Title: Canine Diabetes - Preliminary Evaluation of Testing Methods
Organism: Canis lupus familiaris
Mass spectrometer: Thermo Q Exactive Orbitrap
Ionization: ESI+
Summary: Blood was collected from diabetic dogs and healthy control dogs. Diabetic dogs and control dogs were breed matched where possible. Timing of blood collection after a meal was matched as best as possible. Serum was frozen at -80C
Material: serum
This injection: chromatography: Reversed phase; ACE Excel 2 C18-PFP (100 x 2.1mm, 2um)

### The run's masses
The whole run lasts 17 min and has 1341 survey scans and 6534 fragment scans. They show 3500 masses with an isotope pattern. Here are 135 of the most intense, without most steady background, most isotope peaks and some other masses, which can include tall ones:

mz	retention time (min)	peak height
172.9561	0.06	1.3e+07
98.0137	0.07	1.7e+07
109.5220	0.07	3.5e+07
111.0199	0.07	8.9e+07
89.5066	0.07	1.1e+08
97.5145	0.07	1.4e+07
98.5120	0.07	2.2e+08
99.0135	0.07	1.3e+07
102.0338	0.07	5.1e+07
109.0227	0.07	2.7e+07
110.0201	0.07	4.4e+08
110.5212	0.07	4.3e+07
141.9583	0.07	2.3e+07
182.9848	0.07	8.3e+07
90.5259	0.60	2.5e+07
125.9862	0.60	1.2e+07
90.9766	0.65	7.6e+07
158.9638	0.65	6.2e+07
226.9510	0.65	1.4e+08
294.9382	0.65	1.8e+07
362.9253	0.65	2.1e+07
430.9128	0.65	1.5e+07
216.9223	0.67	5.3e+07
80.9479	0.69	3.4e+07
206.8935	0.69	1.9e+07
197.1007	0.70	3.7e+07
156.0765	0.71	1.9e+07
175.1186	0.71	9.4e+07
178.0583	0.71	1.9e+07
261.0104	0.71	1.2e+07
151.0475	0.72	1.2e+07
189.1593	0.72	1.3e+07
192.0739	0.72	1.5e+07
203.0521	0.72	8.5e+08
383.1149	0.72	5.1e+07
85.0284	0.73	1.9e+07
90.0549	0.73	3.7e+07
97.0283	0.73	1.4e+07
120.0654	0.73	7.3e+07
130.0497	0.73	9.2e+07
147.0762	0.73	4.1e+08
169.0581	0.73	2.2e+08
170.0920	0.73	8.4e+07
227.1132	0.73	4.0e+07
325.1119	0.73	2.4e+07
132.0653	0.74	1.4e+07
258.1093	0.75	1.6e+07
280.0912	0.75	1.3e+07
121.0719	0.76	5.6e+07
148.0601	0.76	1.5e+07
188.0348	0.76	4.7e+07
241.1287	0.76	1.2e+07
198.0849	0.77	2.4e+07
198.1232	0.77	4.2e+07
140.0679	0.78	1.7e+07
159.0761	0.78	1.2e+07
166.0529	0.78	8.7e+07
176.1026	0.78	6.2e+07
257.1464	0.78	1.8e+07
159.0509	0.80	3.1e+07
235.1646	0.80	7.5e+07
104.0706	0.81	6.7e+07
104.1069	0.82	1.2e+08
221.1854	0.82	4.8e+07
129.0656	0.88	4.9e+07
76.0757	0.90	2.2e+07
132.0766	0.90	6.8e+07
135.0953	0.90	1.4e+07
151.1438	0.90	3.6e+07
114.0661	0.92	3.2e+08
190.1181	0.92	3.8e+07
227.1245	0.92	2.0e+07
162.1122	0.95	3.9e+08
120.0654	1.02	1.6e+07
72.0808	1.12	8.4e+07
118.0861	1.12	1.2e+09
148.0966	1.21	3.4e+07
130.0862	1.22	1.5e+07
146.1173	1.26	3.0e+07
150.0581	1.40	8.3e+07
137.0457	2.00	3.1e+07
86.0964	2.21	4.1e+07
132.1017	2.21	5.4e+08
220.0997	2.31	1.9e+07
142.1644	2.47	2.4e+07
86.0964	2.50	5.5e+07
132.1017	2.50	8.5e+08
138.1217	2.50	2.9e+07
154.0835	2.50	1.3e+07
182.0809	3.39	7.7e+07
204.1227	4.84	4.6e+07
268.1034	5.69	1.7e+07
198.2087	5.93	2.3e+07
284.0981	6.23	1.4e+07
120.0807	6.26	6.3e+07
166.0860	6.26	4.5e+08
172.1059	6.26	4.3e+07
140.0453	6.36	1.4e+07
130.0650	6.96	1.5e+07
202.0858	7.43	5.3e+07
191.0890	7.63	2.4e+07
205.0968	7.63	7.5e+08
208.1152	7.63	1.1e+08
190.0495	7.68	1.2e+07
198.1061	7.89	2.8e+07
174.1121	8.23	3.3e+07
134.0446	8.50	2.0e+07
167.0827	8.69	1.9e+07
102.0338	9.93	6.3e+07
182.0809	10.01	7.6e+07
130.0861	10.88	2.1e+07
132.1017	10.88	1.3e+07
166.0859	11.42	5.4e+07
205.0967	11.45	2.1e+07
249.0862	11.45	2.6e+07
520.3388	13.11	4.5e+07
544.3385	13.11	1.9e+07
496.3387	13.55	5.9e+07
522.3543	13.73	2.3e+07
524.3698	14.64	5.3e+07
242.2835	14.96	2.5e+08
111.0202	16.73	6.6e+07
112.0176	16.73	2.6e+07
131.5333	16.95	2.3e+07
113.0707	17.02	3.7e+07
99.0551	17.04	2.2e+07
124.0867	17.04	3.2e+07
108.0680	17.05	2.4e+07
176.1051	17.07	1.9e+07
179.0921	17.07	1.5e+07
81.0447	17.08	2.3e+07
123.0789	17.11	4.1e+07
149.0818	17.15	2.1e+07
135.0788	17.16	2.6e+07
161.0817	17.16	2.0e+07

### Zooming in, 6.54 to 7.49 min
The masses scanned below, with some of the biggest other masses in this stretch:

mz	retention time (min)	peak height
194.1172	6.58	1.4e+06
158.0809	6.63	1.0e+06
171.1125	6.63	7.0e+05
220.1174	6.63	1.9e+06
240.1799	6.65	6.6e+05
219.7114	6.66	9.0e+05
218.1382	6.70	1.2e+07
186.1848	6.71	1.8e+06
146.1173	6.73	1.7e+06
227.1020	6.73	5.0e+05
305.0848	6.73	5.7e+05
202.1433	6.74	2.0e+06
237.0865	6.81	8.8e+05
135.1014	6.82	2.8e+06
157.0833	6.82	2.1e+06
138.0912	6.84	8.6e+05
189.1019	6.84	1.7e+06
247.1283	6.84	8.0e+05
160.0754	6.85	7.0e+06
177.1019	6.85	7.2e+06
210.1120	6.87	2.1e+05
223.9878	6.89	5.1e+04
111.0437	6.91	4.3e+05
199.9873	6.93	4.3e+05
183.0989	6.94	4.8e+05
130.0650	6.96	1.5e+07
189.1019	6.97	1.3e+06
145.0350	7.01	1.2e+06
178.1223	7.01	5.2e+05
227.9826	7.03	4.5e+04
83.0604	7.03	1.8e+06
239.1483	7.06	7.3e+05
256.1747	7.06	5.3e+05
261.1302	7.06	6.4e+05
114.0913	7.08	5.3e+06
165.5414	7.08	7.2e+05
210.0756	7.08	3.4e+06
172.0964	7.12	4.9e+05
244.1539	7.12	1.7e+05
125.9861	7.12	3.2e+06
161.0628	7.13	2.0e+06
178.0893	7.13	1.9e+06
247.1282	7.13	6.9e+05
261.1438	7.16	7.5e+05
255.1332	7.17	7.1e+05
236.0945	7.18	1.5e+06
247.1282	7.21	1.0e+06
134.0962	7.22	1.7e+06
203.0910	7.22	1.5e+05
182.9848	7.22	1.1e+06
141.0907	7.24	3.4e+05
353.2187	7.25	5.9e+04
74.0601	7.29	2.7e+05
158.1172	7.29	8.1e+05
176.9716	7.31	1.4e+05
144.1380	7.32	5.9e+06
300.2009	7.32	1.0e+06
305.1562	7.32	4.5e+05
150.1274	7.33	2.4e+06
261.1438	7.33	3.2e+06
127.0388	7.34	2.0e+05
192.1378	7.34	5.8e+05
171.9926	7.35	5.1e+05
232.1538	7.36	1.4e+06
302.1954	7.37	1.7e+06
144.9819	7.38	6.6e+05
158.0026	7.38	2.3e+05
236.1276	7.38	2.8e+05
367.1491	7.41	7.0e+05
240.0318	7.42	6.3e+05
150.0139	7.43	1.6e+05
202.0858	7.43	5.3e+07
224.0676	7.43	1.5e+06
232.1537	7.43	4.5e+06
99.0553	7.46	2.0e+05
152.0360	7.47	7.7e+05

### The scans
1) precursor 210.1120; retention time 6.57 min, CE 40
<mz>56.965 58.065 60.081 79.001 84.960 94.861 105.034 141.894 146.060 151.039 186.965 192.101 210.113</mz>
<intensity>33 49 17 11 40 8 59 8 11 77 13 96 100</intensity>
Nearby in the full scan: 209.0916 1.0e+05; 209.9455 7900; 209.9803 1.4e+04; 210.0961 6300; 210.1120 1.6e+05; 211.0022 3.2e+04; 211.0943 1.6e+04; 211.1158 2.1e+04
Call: Ion formula C11H16NO3+; adduct and structure open. This scan alone may not settle the call.

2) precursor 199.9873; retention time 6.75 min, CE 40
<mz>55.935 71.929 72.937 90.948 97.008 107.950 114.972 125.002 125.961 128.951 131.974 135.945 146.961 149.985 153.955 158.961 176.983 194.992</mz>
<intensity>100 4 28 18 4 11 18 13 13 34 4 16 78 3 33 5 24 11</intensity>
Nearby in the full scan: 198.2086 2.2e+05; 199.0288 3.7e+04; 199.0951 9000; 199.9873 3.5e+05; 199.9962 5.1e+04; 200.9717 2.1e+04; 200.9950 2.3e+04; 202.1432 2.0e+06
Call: Likely inorganic or metal-containing ion.

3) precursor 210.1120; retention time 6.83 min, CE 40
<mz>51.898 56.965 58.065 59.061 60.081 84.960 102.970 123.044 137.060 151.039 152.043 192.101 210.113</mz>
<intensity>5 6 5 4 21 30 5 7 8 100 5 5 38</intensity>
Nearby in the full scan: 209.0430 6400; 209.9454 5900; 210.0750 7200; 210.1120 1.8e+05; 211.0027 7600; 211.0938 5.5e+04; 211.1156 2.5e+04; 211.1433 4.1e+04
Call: Ion formula C11H16NO3+; adduct and structure open.
Structure candidates for C11H16NO3 [M]+, most likely first:
  [2-(3,4-dihydroxyphenyl)-2-oxoethyl]-trimethylammonium, C[N+](C)(C)CC(=O)c1ccc(O)c(O)c1, p=35%
  other, p=65%

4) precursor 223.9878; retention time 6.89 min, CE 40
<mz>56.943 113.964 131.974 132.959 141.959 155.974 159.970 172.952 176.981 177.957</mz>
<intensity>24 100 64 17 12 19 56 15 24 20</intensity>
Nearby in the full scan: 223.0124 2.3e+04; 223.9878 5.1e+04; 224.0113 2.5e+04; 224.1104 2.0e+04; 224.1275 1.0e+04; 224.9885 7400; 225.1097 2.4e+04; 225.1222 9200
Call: Likely inorganic or metal-containing ion. The spectrum may be mixed.

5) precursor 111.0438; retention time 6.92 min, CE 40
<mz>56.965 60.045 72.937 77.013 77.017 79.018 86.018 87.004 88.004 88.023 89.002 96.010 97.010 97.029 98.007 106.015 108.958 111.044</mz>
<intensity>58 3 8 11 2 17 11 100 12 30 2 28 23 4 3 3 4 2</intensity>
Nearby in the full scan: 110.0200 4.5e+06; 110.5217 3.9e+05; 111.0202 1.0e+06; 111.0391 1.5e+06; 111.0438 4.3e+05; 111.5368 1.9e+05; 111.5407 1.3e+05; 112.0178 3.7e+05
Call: Ion formula C6H7O2+; adduct and structure open. This ion alone may not settle the call. Some main peaks are unassigned, so the spectrum may be mixed. The spectrum may be mixed.

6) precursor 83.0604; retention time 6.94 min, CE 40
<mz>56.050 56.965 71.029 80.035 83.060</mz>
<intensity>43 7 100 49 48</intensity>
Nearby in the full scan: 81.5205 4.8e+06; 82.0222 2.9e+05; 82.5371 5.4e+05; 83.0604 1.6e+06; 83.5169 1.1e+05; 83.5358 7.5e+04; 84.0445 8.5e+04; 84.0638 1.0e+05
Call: Tentative composition C4H7N2+. Some main peaks are unassigned, so the spectrum may be mixed.

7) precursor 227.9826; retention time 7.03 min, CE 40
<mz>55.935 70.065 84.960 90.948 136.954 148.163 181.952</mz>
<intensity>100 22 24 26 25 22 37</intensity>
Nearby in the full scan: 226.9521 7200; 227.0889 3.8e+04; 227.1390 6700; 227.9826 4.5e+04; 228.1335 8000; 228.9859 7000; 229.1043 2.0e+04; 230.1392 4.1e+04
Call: Likely inorganic or metal-containing ion.

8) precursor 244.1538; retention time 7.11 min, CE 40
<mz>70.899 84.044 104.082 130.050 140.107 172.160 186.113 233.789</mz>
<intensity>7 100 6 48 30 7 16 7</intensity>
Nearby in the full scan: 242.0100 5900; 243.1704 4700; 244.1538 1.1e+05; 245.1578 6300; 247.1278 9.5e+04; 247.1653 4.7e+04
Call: Ion formula C12H22NO4+; adduct and structure open.

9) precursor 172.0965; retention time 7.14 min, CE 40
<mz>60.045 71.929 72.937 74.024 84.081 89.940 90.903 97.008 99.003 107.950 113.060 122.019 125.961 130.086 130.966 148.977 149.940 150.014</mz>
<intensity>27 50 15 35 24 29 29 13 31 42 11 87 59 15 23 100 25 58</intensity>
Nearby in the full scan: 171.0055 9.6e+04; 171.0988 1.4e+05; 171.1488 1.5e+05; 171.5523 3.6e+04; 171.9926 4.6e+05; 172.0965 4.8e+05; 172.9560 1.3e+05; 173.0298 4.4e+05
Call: Assigned product ions: 130.086 C6H12NO2+, 84.081 C5H10N+, 74.024 C2H4NO2+, 60.045 C2H6NO+. Tentative composition C8H14NO3+. Some main peaks are unassigned, so the spectrum may be mixed. The spectrum may be mixed.

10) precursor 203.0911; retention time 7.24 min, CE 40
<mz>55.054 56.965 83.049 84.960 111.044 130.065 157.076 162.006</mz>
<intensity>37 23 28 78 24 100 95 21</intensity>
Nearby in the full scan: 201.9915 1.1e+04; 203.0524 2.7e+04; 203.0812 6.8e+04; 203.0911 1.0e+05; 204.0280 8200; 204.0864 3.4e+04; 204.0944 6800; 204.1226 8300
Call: Tentative composition C9H15O5+. This scan alone may not settle the call. Some main peaks are unassigned, so the spectrum may be mixed.

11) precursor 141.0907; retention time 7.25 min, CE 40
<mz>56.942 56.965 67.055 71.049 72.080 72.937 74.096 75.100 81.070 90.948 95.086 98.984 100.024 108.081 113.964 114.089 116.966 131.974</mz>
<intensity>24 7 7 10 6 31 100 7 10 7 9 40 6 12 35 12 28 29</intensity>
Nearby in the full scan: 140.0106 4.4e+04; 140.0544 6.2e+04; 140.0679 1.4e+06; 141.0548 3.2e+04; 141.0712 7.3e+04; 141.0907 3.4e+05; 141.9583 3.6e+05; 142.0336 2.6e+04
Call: Ion C8H13O2+, likely [M+H]+ of C8H12O2; structure open. Some main peaks are unassigned, so the spectrum may be mixed.

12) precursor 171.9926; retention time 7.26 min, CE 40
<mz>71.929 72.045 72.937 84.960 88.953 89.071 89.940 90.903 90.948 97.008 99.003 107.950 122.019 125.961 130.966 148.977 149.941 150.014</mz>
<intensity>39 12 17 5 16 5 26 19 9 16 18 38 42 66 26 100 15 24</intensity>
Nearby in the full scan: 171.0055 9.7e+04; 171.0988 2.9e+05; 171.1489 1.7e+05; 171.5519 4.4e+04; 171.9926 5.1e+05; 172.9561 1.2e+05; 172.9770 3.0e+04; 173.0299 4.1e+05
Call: Likely inorganic or metal-containing ion.

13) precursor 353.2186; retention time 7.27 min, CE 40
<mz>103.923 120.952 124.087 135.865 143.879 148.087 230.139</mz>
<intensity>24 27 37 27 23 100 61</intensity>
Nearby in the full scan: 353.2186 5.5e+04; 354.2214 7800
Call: Unassigned.

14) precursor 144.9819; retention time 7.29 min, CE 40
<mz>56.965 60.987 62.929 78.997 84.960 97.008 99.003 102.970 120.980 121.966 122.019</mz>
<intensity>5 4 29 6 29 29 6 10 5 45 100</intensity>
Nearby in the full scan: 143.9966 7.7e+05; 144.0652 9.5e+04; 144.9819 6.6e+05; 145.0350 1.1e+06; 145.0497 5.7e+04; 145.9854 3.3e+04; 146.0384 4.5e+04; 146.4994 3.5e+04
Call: Likely inorganic or metal-containing ion. The spectrum may be mixed.

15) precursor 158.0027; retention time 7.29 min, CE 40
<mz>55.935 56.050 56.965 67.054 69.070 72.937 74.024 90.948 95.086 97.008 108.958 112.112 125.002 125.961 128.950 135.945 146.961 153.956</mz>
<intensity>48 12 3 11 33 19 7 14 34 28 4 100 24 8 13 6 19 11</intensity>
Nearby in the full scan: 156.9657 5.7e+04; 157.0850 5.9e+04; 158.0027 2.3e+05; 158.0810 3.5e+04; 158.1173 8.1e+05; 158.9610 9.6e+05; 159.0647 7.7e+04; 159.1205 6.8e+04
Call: Likely inorganic or metal-containing ion. This scan alone may not settle the call. The spectrum may be mixed.

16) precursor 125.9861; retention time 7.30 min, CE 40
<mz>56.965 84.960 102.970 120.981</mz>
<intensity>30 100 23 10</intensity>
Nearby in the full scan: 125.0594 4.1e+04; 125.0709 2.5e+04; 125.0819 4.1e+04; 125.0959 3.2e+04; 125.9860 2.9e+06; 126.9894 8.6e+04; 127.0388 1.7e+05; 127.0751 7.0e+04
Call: Reads as calcium adduct ion (CaC3H4NO2+).

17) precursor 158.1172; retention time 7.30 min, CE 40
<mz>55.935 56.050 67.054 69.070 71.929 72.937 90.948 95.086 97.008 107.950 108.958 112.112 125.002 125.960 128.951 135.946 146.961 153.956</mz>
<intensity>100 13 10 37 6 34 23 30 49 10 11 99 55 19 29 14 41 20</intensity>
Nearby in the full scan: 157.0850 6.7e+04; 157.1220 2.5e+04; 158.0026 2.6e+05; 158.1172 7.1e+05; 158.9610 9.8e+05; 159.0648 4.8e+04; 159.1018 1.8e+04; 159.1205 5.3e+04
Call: Ion formula C8H16NO2+; adduct and structure open. This scan alone may not settle the call. Some main peaks are unassigned, so the spectrum may be mixed.

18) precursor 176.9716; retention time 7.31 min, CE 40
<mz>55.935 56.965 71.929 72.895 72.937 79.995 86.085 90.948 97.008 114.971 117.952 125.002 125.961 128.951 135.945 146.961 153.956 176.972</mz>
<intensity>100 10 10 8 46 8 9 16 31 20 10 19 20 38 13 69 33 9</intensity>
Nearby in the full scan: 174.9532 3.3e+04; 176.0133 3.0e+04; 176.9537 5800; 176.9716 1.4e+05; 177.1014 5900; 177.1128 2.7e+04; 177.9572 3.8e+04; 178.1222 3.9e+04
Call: Likely inorganic or metal-containing ion.

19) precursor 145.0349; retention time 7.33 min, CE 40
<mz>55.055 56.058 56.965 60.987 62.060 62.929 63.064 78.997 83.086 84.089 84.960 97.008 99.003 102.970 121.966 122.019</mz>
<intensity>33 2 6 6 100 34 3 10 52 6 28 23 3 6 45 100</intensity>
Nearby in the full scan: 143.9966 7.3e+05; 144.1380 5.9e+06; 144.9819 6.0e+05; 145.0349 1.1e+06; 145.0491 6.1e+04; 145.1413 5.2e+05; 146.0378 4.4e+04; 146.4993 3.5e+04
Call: Not annotated. The spectrum may be mixed.

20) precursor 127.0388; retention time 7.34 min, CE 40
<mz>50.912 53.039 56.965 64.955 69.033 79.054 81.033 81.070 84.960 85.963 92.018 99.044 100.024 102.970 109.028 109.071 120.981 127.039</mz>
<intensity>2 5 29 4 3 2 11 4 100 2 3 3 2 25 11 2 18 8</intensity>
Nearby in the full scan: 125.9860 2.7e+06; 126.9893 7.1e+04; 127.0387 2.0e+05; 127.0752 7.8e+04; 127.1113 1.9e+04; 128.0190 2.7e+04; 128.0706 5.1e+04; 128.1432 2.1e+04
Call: Fragments: 109.028 C6H5O2+, 81.033 C5H5O+, 53.039 C4H5+. Tentative composition C6H7O3+. Some main peaks are unassigned, so the spectrum may be mixed. The spectrum may be mixed.

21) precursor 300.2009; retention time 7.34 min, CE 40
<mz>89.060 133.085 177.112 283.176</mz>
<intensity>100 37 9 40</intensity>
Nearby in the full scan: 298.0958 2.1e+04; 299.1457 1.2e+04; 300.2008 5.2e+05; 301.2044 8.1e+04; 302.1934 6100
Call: Assigned ions: 283.176 C12H27O7+, 133.085 C6H13O3+, 89.060 C4H9O2+. Best structure, with high confidence: Hexaethylene glycol, OCCOCCOCCOCCOCCOCCO (C12H26O7, [M+NH4]+). Class: Organooxygen compounds.
Structure candidates for C12H26O7 [M+NH4]+, most likely first:
  Hexaethylene glycol, OCCOCCOCCOCCOCCOCCO, p=94%
  other, p=6%

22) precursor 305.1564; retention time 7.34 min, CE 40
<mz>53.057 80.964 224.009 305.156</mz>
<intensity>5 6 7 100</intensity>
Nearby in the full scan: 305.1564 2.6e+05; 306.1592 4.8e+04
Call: Appears at about the same time as scan 21, and together they fit one molecule, C12H26O7, as [M+NH4]+ there and [M+Na]+ here. That would make the ion C12H26NaO7+.

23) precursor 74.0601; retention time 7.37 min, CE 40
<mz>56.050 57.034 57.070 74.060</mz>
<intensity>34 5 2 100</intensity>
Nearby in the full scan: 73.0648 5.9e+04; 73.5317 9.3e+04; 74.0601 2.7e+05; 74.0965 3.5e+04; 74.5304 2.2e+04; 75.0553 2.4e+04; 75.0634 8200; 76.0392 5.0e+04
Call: Tentatively Aminoacetone, CC(=O)CN (C3H7NO, [M+H]+).
Structure candidates for C3H7NO [M+H]+, most likely first:
  Aminoacetone, CC(=O)CN, p=52%
  other, p=48%

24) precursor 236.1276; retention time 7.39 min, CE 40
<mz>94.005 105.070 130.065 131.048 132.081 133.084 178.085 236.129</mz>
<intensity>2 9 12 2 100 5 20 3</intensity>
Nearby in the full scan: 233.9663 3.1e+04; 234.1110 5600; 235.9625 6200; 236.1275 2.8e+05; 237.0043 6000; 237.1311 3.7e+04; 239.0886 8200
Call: Tentatively 2-(3-oxobutylamino)-3-phenylpropanoic acid, CC(=O)CCNC(Cc1ccccc1)C(=O)O (C13H17NO3, [M+H]+).
Structure candidates for C13H17NO3 [M+H]+, most likely first:
  2-(3-oxobutylamino)-3-phenylpropanoic acid, CC(=O)CCNC(Cc1ccccc1)C(=O)O, p=52%
  other, p=48%

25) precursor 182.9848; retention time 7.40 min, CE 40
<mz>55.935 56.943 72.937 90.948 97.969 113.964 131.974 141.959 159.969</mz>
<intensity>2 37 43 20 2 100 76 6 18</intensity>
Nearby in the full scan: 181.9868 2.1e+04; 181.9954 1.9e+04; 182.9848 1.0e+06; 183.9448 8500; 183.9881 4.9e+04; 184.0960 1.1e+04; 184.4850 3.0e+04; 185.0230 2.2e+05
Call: Likely inorganic or metal-containing ion.

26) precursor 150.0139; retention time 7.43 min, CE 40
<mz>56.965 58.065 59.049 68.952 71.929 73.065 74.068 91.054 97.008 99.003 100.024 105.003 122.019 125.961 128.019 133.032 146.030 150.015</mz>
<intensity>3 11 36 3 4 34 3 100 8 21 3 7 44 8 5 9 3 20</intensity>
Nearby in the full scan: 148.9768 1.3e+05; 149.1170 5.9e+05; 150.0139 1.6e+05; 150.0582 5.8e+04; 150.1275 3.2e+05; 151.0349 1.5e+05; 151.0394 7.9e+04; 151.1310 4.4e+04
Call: Neutral losses: CO to 122.019. The spectrum may be mixed.

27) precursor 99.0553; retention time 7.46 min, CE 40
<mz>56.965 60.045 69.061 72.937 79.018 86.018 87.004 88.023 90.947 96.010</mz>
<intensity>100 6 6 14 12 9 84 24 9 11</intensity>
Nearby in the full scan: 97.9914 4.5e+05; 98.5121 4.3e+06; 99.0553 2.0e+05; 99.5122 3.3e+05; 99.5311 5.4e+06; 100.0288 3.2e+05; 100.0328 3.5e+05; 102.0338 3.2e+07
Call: Not annotated. The spectrum may be mixed.

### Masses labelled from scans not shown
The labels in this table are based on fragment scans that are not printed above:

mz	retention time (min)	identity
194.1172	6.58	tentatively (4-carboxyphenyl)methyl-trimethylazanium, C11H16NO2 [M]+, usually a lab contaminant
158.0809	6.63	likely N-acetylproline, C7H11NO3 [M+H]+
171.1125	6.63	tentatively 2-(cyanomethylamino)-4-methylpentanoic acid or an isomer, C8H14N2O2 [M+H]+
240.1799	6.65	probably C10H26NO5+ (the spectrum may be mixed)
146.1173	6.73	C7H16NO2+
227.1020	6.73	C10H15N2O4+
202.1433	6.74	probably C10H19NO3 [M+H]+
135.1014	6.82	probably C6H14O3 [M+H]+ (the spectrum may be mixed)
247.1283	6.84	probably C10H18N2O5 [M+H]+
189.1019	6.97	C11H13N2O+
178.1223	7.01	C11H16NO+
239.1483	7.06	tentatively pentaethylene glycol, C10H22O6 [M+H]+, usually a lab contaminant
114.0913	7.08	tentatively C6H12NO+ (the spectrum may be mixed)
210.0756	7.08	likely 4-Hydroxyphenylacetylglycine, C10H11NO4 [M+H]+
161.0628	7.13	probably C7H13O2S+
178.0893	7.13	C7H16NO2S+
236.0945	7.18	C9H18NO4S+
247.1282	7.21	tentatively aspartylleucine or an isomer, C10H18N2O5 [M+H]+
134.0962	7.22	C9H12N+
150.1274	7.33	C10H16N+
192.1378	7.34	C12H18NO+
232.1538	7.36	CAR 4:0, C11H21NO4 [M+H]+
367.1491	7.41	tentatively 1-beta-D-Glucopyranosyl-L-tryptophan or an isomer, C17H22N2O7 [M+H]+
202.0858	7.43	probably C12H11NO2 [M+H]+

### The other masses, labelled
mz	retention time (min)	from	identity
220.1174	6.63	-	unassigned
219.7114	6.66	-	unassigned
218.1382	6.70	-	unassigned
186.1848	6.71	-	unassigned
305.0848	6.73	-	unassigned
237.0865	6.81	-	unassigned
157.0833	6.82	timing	probably [M+Na]+ of the molecule that gives 135.1014 (C6H14O3)
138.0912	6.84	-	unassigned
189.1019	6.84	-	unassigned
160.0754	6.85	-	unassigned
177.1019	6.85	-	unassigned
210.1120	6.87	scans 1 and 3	probably C11H16NO3+
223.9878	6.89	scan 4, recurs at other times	probably an inorganic or metal-containing ion (perhaps background, or a peak's tail)
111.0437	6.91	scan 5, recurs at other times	probably C6H7O2+ (the spectrum may be mixed) (perhaps background, or a peak's tail)
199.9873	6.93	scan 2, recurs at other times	probably an inorganic or metal-containing ion (perhaps background, or a peak's tail)
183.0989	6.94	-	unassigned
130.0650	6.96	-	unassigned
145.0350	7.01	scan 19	unassigned
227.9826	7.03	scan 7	probably an inorganic or metal-containing ion
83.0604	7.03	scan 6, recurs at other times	tentatively C4H7N2+ (the spectrum may be mixed) (perhaps background, or a peak's tail)
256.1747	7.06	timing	probably [M+NH4]+ of the molecule that gives 239.1483 (tentatively pentaethylene glycol), usually a lab contaminant
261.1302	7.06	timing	probably [M+Na]+ of the molecule that gives 239.1483 (tentatively pentaethylene glycol), usually a lab contaminant
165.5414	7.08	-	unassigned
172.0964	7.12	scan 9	tentatively C8H14NO3+ (the spectrum may be mixed)
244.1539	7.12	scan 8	C12H22NO4+
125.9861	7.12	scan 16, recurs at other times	probably a calcium adduct ion (perhaps background, or a peak's tail)
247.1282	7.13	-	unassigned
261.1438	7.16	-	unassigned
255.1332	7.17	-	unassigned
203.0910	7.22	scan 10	tentatively C9H15O5+ (the spectrum may be mixed)
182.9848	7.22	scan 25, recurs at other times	probably an inorganic or metal-containing ion (perhaps background, or a peak's tail)
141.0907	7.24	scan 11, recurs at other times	probably C8H12O2 [M+H]+ (the spectrum may be mixed) (perhaps background, or a peak's tail)
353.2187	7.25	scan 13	unassigned
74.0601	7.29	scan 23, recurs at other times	tentatively Aminoacetone, C3H7NO [M+H]+ (perhaps background, or a peak's tail)
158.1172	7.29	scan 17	probably C8H16NO2+ (the spectrum may be mixed)
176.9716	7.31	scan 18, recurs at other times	probably an inorganic or metal-containing ion (perhaps background, or a peak's tail)
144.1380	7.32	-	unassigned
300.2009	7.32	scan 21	Hexaethylene glycol, C12H26O7 [M+NH4]+, usually a lab contaminant
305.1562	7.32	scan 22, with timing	probably [M+Na]+ of the molecule that gives 300.2009 (Hexaethylene glycol), usually a lab contaminant
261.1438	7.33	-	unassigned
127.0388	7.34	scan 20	tentatively C6H7O3+ (the spectrum may be mixed)
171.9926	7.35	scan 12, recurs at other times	probably an inorganic or metal-containing ion (perhaps background, or a peak's tail)
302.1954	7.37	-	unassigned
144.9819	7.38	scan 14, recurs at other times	probably an inorganic or metal-containing ion (perhaps background, or a peak's tail)
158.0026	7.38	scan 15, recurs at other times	probably an inorganic or metal-containing ion (perhaps background, or a peak's tail)
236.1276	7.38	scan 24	tentatively 2-(3-oxobutylamino)-3-phenylpropanoic acid, C13H17NO3 [M+H]+
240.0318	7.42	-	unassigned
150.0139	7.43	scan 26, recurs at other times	unassigned (perhaps background, or a peak's tail)
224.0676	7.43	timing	probably [M+Na]+ of the molecule that gives 202.0858 (C12H11NO2)
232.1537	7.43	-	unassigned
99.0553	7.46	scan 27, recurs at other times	unassigned (perhaps background, or a peak's tail)
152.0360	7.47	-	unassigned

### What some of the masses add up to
- At 6.82 min, 2 masses probably come from one molecule, C6H14O3: 135.1014 [M+H]+ and 157.0833 [M+Na]+.
- At 7.06 min, 3 masses probably come from one molecule, tentatively pentaethylene glycol (C10H22O6), usually a lab contaminant: 239.1483 [M+H]+, 261.1302 [M+Na]+ and 256.1747 [M+NH4]+.
- At 7.32 min, 2 masses probably come from one molecule, Hexaethylene glycol (C12H26O7), usually a lab contaminant: 300.2009 [M+NH4]+ and 305.1562 [M+Na]+.
- At 7.43 min, 2 masses probably come from one molecule, C12H11NO2: 202.0858 [M+H]+ and 224.0676 [M+Na]+.